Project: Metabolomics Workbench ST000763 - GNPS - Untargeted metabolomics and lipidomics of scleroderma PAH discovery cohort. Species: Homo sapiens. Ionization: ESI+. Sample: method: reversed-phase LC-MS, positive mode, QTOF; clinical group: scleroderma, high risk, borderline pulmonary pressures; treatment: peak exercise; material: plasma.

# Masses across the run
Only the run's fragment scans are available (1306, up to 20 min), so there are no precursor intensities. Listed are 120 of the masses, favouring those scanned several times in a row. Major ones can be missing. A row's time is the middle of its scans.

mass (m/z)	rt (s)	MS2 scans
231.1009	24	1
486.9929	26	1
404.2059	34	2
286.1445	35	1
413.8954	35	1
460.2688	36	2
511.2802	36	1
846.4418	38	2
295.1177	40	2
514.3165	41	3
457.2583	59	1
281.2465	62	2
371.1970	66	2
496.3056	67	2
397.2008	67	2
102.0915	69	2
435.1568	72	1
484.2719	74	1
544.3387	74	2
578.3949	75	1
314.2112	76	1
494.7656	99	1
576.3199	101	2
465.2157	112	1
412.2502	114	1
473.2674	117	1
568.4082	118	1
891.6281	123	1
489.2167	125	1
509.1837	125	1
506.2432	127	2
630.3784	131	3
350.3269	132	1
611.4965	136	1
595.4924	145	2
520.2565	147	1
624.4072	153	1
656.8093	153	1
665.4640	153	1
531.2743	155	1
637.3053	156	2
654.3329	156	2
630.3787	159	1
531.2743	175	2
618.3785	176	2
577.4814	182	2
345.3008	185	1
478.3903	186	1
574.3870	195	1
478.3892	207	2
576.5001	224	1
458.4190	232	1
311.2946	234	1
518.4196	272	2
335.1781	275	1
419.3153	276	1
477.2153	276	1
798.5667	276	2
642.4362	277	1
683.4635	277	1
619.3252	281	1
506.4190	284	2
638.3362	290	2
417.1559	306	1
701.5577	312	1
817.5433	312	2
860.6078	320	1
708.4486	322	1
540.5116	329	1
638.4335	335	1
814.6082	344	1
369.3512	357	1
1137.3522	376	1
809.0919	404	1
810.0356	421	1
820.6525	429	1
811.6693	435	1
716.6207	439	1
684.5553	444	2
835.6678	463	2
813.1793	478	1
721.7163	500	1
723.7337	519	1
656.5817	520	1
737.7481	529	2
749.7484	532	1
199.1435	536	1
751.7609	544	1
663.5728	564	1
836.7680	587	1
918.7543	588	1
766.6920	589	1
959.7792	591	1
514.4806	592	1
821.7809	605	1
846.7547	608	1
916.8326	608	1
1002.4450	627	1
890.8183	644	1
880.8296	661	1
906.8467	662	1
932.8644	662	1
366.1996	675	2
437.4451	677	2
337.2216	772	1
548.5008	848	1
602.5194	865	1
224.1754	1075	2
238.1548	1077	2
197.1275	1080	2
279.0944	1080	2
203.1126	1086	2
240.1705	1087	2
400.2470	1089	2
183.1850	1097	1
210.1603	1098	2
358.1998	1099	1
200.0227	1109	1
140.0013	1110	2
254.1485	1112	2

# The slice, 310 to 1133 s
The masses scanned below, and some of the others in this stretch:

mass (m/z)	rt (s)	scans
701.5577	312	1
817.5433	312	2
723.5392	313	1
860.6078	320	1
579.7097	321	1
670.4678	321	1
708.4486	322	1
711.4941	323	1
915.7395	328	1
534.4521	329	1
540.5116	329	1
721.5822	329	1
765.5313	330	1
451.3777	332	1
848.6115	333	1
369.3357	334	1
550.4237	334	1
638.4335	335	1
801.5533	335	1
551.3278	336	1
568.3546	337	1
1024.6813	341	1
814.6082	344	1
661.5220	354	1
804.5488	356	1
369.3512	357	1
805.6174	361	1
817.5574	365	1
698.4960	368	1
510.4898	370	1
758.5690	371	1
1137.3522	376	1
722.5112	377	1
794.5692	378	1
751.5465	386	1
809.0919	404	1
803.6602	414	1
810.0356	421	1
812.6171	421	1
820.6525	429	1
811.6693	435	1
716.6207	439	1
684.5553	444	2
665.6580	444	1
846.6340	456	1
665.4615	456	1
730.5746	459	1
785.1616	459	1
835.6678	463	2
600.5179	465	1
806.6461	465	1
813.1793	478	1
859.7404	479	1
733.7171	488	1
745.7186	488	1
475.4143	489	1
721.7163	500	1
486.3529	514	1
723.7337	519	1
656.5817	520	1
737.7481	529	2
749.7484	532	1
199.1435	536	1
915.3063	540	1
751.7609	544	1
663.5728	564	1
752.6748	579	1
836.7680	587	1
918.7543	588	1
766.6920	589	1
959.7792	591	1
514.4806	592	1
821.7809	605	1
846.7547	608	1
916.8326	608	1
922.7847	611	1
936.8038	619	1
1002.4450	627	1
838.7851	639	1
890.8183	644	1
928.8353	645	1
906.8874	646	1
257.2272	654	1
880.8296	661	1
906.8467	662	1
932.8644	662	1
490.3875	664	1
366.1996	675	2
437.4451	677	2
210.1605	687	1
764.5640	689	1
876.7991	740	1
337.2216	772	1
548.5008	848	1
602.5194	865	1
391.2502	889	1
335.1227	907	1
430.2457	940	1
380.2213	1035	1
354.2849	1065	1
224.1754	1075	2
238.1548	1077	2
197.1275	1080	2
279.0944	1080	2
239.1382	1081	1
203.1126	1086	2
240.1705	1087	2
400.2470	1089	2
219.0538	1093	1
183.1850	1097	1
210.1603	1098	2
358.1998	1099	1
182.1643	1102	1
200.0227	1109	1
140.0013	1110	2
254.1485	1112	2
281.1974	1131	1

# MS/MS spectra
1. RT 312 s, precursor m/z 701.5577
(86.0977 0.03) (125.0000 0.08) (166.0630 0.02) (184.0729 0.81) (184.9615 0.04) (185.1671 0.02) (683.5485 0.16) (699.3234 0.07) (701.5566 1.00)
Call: Level 3: SM 34:2;O2 | C39H77N2O6P | [M+H]+. Only the total of carbons and double bonds is known.
Assigned peaks:
  125.0000: C2H6O4P+
  184.0729: C5H15NO4P+
  683.5485: C39H76N2O5P+ loss of H2O
  701.5566: C39H78N2O6P+ precursor

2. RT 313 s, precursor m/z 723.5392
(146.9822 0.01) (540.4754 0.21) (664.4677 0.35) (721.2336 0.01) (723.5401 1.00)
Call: Appears at about the same time as scan 1, and the two masses fit one molecule, C39H77N2O6P, as [M+H]+ there and [M+Na]+ here. A weak lead: SM 34:2;O2, C39H77N2O6P, [M+Na]+. (p = 0.55).
Assigned peaks:
  664.4677: C36H68NNaO6P+ loss of C3H9N
  723.5401: C39H77N2NaO6P+ precursor

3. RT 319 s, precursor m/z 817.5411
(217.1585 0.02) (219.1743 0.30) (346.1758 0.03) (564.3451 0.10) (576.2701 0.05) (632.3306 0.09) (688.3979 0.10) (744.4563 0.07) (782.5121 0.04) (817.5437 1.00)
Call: Likely formula C48H69N3O7 ([M+NH4]+, ion C48H73N4O7+). (p = 0.72). Likely class: Benzene and substituted derivatives.
Possible structures for C48H69N3O7 [M+NH4]+ (probability):
  CC(C)(C)c1cc(Cn2c(=O)n(Cc3cc(C(C)(C)C)c(O)c(C(C)(C)C)c3)c(=O)n(C(O)c3cc(C(C)(C)C)c(O)c(C(C)(C)C)c3)c2=O)cc(C(C)(C)C)c1O (in silico), p=12%
  CC(C)(C)c1cc(Cn2c(=O)n(Cc3cc(C(C)(C)C)c(O)c(C(C)(C)C)c3)c(=O)n(Cc3cc(C(C)(C)C)c(O)c(C(C)(C)CO)c3)c2=O)cc(C(C)(C)C)c1O (in silico), p=4%
  none of these, p=84%
Assigned peaks:
  217.1585: C15H21O+
  219.1743: C15H23O+
  346.1758: C18H24N3O4+
  564.3451: C33H46N3O5+
  576.2701: C32H38N3O7+
  632.3306: C36H46N3O7+
  688.3979: C40H54N3O7+
  744.4563: C44H62N3O7+ loss of C4H11N
  782.5121: C48H68N3O6+ loss of H2O + NH3
  817.5437: C48H73N4O7+ precursor

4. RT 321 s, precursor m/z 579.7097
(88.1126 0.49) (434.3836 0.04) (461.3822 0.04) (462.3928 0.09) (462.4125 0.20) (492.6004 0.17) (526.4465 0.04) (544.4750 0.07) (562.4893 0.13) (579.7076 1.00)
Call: Low-mass fragments fit 88.1126 C5H14N+.

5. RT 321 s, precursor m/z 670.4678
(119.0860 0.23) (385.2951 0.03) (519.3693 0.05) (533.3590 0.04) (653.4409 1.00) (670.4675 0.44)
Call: Likely formula C40H60O7 ([M+NH4]+, ion C40H64NO7+). (p = 0.78).
Assigned peaks:
  119.0860: C9H11+
  519.3693: C31H51O6+
  653.4409: C40H61O7+ loss of NH3
  670.4675: C40H64NO7+ precursor

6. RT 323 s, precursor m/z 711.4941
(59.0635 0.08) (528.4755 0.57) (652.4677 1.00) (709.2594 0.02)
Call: Best ion formula, uncertain: C42H67N2O7+. This ion alone may not settle the call. (p = 0.83).
Assigned peaks:
  652.4677: C41H64O6+•

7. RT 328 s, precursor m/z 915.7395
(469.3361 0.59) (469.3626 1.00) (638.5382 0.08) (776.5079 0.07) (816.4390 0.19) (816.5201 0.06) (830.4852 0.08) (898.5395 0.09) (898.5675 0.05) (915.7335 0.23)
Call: Best ion formula, uncertain: C58H100NaO6+. A better scan would help confirm this.

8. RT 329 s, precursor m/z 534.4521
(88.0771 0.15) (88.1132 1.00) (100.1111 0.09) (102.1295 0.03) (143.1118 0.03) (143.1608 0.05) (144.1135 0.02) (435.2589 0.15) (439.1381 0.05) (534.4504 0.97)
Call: Low-mass fragments fit 88.1132 C5H14N+. Formula candidates: C33H60NO4+, score 0.23.

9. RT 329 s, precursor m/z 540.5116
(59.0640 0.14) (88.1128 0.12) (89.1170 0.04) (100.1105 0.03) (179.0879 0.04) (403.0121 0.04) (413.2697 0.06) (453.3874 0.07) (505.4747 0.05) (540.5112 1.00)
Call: Precursor loses H2O + NH3 to 505.4747. Low-mass fragments fit 88.1128 C5H14N+.

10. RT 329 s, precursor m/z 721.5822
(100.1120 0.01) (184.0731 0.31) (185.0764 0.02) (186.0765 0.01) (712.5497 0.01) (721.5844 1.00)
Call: Likely formula C39H81N2O7P ([M+H]+, ion C39H82N2O7P+). (p = 0.74).
Assigned peaks:
  184.0731: C5H15NO4P+
  721.5844: C39H82N2O7P+ precursor

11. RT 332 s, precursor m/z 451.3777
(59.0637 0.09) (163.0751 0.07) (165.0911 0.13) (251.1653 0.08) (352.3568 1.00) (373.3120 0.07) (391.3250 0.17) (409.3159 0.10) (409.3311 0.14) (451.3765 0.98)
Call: Best ion formula, uncertain: C28H51O4+. A better scan would help confirm this.

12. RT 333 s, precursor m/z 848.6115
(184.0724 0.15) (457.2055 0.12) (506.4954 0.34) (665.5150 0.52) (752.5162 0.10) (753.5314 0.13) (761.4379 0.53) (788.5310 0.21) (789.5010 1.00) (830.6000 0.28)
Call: Best ion formula, uncertain: C45H86NO13+.

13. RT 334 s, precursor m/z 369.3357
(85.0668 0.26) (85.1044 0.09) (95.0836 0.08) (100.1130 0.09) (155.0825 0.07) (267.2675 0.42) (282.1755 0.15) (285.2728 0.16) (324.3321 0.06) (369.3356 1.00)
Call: Best ion formula, uncertain: C23H45O3+.

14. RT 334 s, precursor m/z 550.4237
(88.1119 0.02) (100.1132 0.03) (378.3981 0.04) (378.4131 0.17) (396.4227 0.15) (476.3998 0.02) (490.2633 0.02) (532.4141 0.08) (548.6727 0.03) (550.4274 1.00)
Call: Likely formula C29H60NO6P ([M+H]+, ion C29H61NO6P+). A better scan would help confirm this. (p = 0.71).
Assigned peaks:
  88.1119: C5H14N+
  100.1132: C6H14N+
  396.4227: C26H54NO+
  532.4141: C29H59NO5P+ loss of H2O
  550.4274: C29H61NO6P+ precursor

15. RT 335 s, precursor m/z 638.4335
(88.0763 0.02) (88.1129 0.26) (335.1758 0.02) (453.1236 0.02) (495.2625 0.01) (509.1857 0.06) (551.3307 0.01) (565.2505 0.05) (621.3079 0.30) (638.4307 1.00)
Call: Low-mass fragments fit 88.1129 C5H14N+, 88.0763 C4H10NO+.

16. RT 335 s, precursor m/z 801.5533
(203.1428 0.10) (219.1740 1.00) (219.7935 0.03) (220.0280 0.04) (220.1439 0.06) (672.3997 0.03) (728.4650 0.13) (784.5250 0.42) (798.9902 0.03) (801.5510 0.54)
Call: Tentatively Irganox 3114, CC(C)(C)c1cc(Cn2c(=O)n(Cc3cc(C(C)(C)C)c(O)c(C(C)(C)C)c3)c(=O)n(Cc3cc(C(C)(C)C)c(O)c(C(C)(C)C)c3)c2=O)cc(C(C)(C)C)c1O (C48H69N3O6, [M+NH4]+). (p = 0.66). Likely class: Benzene and substituted derivatives.
Possible structures for C48H69N3O6 [M+NH4]+ (probability):
  Irganox 3114, CC(C)(C)c1cc(Cn2c(=O)n(Cc3cc(C(C)(C)C)c(O)c(C(C)(C)C)c3)c(=O)n(Cc3cc(C(C)(C)C)c(O)c(C(C)(C)C)c3)c2=O)cc(C(C)(C)C)c1O, p=66%
  none of these, p=34%
Assigned peaks:
  203.1428: C14H19O+
  219.1740: C15H23O+
  220.1439: C12H18N3O+
  728.4650: C44H62N3O6+ loss of C4H11N
  784.5250: C48H70N3O6+ loss of NH3
  801.5510: C48H73N4O6+ precursor

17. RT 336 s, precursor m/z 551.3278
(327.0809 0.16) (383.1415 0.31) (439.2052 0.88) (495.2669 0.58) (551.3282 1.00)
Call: Tentatively bis(2,4-ditert-butylphenyl) phenyl phosphate, CC(C)(C)c1ccc(OP(=O)(Oc2ccccc2)Oc2ccc(C(C)(C)C)cc2C(C)(C)C)c(C(C)(C)C)c1 (C34H47O4P, [M+H]+). (p = 0.55). Likely class: Organic phosphoric acids and derivatives.
Possible structures for C34H47O4P [M+H]+ (probability):
  bis(2,4-ditert-butylphenyl) phenyl phosphate, CC(C)(C)c1ccc(OP(=O)(Oc2ccccc2)Oc2ccc(C(C)(C)C)cc2C(C)(C)C)c(C(C)(C)C)c1, p=55%
  none of these, p=45%
Assigned peaks:
  327.0809: C18H16O4P+
  383.1415: C22H24O4P+
  439.2052: C26H32O4P+
  495.2669: C30H40O4P+ loss of C4H8
  551.3282: C34H48O4P+ precursor

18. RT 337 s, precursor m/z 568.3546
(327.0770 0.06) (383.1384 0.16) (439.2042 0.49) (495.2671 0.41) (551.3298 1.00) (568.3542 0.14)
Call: Appears at about the same time as scan 17, and the two masses fit one molecule, C34H47O4P, as [M+H]+ there and [M+NH4]+ here. The ion is then C34H51NO4P+.
Possible structures for C34H47O4P [M+NH4]+ (probability):
  bis(2,4-ditert-butylphenyl) phenyl phosphate, CC(C)(C)c1ccc(OP(=O)(Oc2ccccc2)Oc2ccc(C(C)(C)C)cc2C(C)(C)C)c(C(C)(C)C)c1, p=22%
  CC(C)(C)c1ccc(OP(=O)(Oc2ccc(C(C)(C)C)cc2)Oc2ccc(C(C)(C)C)cc2C(C)(C)C)cc1 (in silico), p=12%
  none of these, p=66%
Assigned peaks:
  327.0770: C18H16O4P+
  439.2042: C26H32O4P+
  495.2671: C30H40O4P+ loss of C4H11N
  551.3298: C34H48O4P+ loss of NH3
  568.3542: C34H51NO4P+ precursor

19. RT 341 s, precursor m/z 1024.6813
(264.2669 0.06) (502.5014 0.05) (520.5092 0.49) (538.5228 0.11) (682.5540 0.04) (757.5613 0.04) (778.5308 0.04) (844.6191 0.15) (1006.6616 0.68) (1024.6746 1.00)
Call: Ion formula C52H98NO18+; adduct and structure open. A better scan would help confirm this.

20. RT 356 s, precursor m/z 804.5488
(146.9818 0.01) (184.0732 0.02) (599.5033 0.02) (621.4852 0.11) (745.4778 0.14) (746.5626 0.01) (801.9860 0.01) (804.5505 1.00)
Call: Likely formula C44H80NO8P ([M+Na]+, ion C44H80NNaO8P+). (p = 0.74). Likely class: Glycerophospholipids.
Assigned peaks:
  146.9818: C2H5NaO4P+
  745.4778: C41H71NaO8P+ loss of C3H9N
  804.5505: C44H80NNaO8P+ precursor

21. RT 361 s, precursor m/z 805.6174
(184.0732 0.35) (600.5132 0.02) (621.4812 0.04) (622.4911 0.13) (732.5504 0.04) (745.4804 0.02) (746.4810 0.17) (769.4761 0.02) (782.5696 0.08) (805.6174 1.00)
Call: Best ion formula, uncertain: C45H87N2NaO6P+. This ion alone may not settle the call.

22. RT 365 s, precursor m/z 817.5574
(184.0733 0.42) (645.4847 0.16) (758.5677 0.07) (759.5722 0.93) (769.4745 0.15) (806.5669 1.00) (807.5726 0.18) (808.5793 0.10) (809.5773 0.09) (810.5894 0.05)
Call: Best ion formula, uncertain: C45H80NNaO8P+. The selected precursor is its M+1 isotope peak.

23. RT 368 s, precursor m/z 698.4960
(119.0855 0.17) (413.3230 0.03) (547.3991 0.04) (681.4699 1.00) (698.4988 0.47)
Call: Best ion formula, uncertain: C42H68NO7+. (p = 0.58).
Possible structures for C42H64O7 [M+NH4]+ (probability):
  CCCCCCCCCCCCCCCCCC(=O)OCC(O)C1OC(c2ccc(C)c(C)c2)OC2COC(c3ccc(C)c(C)c3)OC21, p=14%
  none of these, p=86%
Assigned peaks:
  119.0855: C9H11+
  547.3991: C33H55O6+
  681.4699: C42H65O7+ loss of NH3
  698.4988: C42H68NO7+ precursor

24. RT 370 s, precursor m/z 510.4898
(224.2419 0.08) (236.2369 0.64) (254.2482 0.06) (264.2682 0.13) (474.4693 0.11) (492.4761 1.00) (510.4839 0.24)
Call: A weak lead: Cer 32:1;O2, C32H63NO3, [M+H]+. (p = 0.65).
Assigned peaks:
  236.2369: C16H30N+
  254.2482: C16H32NO+
  264.2682: C18H34N+
  474.4693: C32H60NO+ loss of 2 H2O
  492.4761: C32H62NO2+ loss of H2O
  510.4839: C32H64NO3+ precursor

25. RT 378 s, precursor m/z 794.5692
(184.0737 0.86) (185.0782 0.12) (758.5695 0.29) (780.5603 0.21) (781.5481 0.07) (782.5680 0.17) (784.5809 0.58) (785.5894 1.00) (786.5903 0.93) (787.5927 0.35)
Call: Ion formula C45H81NO8P+; adduct and structure open.

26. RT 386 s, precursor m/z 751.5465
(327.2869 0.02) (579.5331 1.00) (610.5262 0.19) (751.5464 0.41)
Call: Best ion formula, uncertain: C40H80O10P+.
Assigned peaks:
  579.5331: C37H71O4+
  751.5464: C40H80O10P+ precursor

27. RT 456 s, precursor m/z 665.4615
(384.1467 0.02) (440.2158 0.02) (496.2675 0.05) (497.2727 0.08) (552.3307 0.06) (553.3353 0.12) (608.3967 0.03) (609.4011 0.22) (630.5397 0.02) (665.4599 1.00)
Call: Best ion formula, uncertain: C42H64O4P+. The selected precursor is its M+2 isotope peak.

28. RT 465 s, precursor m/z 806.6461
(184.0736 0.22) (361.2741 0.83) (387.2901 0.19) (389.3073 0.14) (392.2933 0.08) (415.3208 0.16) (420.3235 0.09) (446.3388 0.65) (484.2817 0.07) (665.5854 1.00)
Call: Probably HexCer 40:1;O2, C46H89NO8, as [M+Na]+. This ion alone may not settle the call. (p = 0.84).
Assigned peaks:
  389.3073: C25H41O3+

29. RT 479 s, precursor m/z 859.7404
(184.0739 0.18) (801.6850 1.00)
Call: Best ion formula, uncertain: C48H100N4O6P+. This ion alone may not settle the call. (p = 0.56).
Assigned peaks:
  184.0739: C5H15NO4P+
  801.6850: C46H94N2O6P+ loss of C2H6N2

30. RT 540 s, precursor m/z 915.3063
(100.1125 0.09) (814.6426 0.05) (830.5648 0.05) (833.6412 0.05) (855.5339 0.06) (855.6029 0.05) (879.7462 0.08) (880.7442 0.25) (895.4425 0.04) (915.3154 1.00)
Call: Low-mass fragments fit 100.1125 C6H14N+.

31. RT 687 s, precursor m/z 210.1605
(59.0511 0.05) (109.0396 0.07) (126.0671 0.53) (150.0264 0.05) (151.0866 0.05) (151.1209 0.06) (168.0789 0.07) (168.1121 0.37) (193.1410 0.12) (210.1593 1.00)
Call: Best ion formula, uncertain: C11H20N3O+. The call may need more than this one scan. (p = 0.68).
Assigned peaks:
  109.0396: C5H5N2O+
  126.0671: C5H8N3O+ loss of C6H12
  151.0866: C8H11N2O+ loss of C3H9N
  210.1593: C11H20N3O+ precursor

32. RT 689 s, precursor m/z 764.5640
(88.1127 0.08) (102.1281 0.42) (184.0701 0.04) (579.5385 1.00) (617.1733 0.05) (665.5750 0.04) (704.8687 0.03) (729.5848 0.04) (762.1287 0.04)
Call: Low-mass fragments fit 102.1281 C6H16N+, 88.1127 C5H14N+.

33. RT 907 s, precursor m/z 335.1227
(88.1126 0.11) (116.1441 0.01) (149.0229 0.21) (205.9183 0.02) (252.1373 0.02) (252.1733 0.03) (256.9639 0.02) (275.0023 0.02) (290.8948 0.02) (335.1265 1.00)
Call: Low-mass fragments fit 116.1441 C7H18N+, 88.1126 C5H14N+. Formula candidates: C16H19N2O6+, score 0.16.

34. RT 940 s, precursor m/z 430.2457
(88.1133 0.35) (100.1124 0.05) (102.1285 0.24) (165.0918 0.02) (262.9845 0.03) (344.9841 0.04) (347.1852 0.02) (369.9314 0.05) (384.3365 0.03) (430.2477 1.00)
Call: Low-mass fragments fit 102.1285 C6H16N+, 100.1124 C6H14N+, 88.1133 C5H14N+. Formula candidates: C21H36NO8+, score 0.10.

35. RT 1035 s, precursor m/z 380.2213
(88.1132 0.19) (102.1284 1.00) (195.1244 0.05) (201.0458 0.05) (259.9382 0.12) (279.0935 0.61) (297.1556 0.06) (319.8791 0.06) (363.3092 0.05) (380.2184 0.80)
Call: Low-mass fragments fit 102.1284 C6H16N+, 88.1132 C5H14N+.

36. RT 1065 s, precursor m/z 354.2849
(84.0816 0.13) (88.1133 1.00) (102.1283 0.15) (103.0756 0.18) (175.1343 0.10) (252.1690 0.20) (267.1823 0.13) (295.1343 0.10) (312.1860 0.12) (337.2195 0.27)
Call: Best ion formula, uncertain: C17H40NO6+. The call may need more than this one scan. (p = 0.71).
Assigned peaks:
  103.0756: C5H11O2+
  175.1343: C9H19O3+
  267.1823: C12H27O6+ loss of C5H13N

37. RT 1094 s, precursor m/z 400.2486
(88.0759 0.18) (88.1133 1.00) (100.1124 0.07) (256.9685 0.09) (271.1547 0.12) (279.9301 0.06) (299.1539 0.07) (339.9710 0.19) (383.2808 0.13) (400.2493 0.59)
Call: Low-mass fragments fit 100.1124 C6H14N+, 88.1133 C5H14N+, 88.0759 C4H10NO+. Formula candidates: C24H34NO4+, score 0.21.

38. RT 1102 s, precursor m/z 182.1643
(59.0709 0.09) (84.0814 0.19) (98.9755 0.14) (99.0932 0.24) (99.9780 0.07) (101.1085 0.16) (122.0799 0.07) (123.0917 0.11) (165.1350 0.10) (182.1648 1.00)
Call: Best ion formula, uncertain: C10H20N3+. A better scan would help confirm this.

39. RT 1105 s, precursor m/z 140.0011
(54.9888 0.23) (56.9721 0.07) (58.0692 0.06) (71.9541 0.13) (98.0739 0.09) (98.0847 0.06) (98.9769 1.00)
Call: Likely inorganic or metal-containing ion. (p = 0.80)

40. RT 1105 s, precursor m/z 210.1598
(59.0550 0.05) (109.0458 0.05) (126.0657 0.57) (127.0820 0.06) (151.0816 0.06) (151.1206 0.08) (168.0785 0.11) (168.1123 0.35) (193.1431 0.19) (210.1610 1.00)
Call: Likely formula C11H19N3O ([M+H]+, ion C11H20N3O+). A better scan would help confirm this. (p = 0.74).
Assigned peaks:
  126.0657: C5H8N3O+ loss of C6H12
  168.1123: C8H14N3O+ loss of C3H6
  210.1610: C11H20N3O+ precursor

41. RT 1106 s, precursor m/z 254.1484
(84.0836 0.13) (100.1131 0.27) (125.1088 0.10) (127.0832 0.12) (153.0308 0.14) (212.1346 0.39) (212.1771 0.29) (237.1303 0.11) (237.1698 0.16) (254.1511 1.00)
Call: Low-mass fragments fit 100.1131 C6H14N+.

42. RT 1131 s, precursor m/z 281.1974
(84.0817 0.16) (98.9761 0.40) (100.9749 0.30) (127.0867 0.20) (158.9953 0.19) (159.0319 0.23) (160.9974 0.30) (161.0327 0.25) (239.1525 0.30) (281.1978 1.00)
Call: Low-mass fragments fit 84.0817 C5H10N+. Commonly read as 84.0817 (lysine or pipecolate immonium), though other structures fit.

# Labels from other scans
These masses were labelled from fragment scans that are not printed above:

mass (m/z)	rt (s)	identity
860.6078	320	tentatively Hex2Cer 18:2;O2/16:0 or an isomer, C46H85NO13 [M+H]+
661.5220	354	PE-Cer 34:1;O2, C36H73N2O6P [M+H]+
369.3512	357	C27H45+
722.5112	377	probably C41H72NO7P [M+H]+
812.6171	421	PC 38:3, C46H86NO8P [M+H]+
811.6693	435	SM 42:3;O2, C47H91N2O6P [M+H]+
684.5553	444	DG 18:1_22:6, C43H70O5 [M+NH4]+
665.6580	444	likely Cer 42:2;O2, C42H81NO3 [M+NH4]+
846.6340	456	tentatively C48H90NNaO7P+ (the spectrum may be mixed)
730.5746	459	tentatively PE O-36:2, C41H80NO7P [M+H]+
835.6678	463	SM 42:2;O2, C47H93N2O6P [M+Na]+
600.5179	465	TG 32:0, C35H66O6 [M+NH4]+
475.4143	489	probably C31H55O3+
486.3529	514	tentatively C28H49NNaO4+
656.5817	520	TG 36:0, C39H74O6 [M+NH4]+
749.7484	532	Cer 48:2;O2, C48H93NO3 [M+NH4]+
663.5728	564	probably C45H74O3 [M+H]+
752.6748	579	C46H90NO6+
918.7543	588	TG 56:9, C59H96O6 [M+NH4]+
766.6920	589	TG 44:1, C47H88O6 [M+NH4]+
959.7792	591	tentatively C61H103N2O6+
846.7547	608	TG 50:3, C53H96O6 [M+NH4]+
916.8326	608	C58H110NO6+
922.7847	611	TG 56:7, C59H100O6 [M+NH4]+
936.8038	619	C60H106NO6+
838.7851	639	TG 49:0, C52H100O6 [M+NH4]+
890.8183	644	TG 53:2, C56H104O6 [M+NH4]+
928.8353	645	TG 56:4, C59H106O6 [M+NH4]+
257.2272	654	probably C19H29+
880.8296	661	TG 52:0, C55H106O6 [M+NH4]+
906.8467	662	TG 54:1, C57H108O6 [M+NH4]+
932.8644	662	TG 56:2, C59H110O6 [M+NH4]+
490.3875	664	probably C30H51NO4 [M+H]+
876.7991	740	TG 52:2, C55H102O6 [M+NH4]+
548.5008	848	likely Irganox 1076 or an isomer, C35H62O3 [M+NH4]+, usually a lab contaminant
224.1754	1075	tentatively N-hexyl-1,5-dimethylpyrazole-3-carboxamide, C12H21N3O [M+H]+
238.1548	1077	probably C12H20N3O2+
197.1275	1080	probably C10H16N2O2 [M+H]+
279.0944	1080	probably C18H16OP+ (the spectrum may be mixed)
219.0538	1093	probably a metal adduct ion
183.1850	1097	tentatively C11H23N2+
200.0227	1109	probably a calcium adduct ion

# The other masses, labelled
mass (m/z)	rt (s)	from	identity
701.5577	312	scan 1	SM 34:2;O2, C39H77N2O6P [M+H]+
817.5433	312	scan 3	probably C48H69N3O7 [M+NH4]+
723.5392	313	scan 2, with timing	probably [M+Na]+ of the molecule that gives 701.5577 (SM 34:2;O2)
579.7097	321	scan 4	unassigned
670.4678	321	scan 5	probably C40H60O7 [M+NH4]+
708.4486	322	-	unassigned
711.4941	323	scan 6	tentatively C42H67N2O7+
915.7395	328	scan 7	tentatively C58H100NaO6+
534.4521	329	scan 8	unassigned
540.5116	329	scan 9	unassigned
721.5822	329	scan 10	probably C39H81N2O7P [M+H]+
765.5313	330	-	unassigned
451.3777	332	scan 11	tentatively C28H51O4+
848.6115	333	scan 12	tentatively C45H86NO13+
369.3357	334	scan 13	tentatively C23H45O3+
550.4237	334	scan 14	probably C29H60NO6P [M+H]+
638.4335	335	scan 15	unassigned
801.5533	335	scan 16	tentatively Irganox 3114, C48H69N3O6 [M+NH4]+, usually a lab contaminant
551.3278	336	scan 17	tentatively bis(2,4-ditert-butylphenyl) phenyl phosphate, C34H47O4P [M+H]+, usually a lab contaminant
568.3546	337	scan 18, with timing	probably [M+NH4]+ of the molecule that gives 551.3278 (tentatively bis(2,4-ditert-butylphenyl) phenyl phosphate), usually a lab contaminant
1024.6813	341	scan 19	probably C52H98NO18+
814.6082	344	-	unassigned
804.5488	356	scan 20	probably C44H80NO8P [M+Na]+
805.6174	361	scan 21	tentatively C45H87N2NaO6P+
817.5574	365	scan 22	perhaps an isotope peak of C45H80NNaO8P+
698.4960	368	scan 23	tentatively C42H68NO7+
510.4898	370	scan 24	tentatively Cer 32:1;O2, C32H63NO3 [M+H]+
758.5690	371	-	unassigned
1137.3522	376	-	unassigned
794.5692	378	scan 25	probably C45H81NO8P+
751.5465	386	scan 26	tentatively C40H80O10P+
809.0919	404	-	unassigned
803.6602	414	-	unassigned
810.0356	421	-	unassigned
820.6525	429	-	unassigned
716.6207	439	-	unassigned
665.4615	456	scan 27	perhaps an isotope peak of C42H64O4P+
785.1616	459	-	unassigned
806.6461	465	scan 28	likely HexCer 40:1;O2, C46H89NO8 [M+Na]+
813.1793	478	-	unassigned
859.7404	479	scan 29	tentatively C48H100N4O6P+
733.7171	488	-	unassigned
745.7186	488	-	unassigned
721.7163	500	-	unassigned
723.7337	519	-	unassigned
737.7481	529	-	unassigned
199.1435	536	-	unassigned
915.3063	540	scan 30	unassigned
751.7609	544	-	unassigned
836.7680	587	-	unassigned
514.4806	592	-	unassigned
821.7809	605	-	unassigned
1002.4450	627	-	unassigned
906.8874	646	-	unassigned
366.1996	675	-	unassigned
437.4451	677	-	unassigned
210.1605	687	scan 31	tentatively C11H20N3O+
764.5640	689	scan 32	unassigned
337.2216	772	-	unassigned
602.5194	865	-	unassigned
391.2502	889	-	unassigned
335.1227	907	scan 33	unassigned
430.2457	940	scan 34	unassigned
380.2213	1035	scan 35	unassigned
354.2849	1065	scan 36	tentatively C17H40NO6+
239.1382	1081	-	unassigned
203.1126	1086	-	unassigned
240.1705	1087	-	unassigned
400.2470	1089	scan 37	unassigned
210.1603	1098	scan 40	probably C11H19N3O [M+H]+
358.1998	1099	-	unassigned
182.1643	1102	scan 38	tentatively C10H20N3+
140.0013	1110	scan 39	probably an inorganic or metal-containing ion
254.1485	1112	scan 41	unassigned
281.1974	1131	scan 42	unassigned

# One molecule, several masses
- At 312 s, 2 masses probably come from one molecule, SM 34:2;O2 (C39H77N2O6P): 701.5577 [M+H]+ and 723.5392 [M+Na]+.
- At 336 s, 2 masses probably come from one molecule, tentatively bis(2,4-ditert-butylphenyl) phenyl phosphate (C34H47O4P), usually a lab contaminant: 551.3278 [M+H]+ and 568.3546 [M+NH4]+.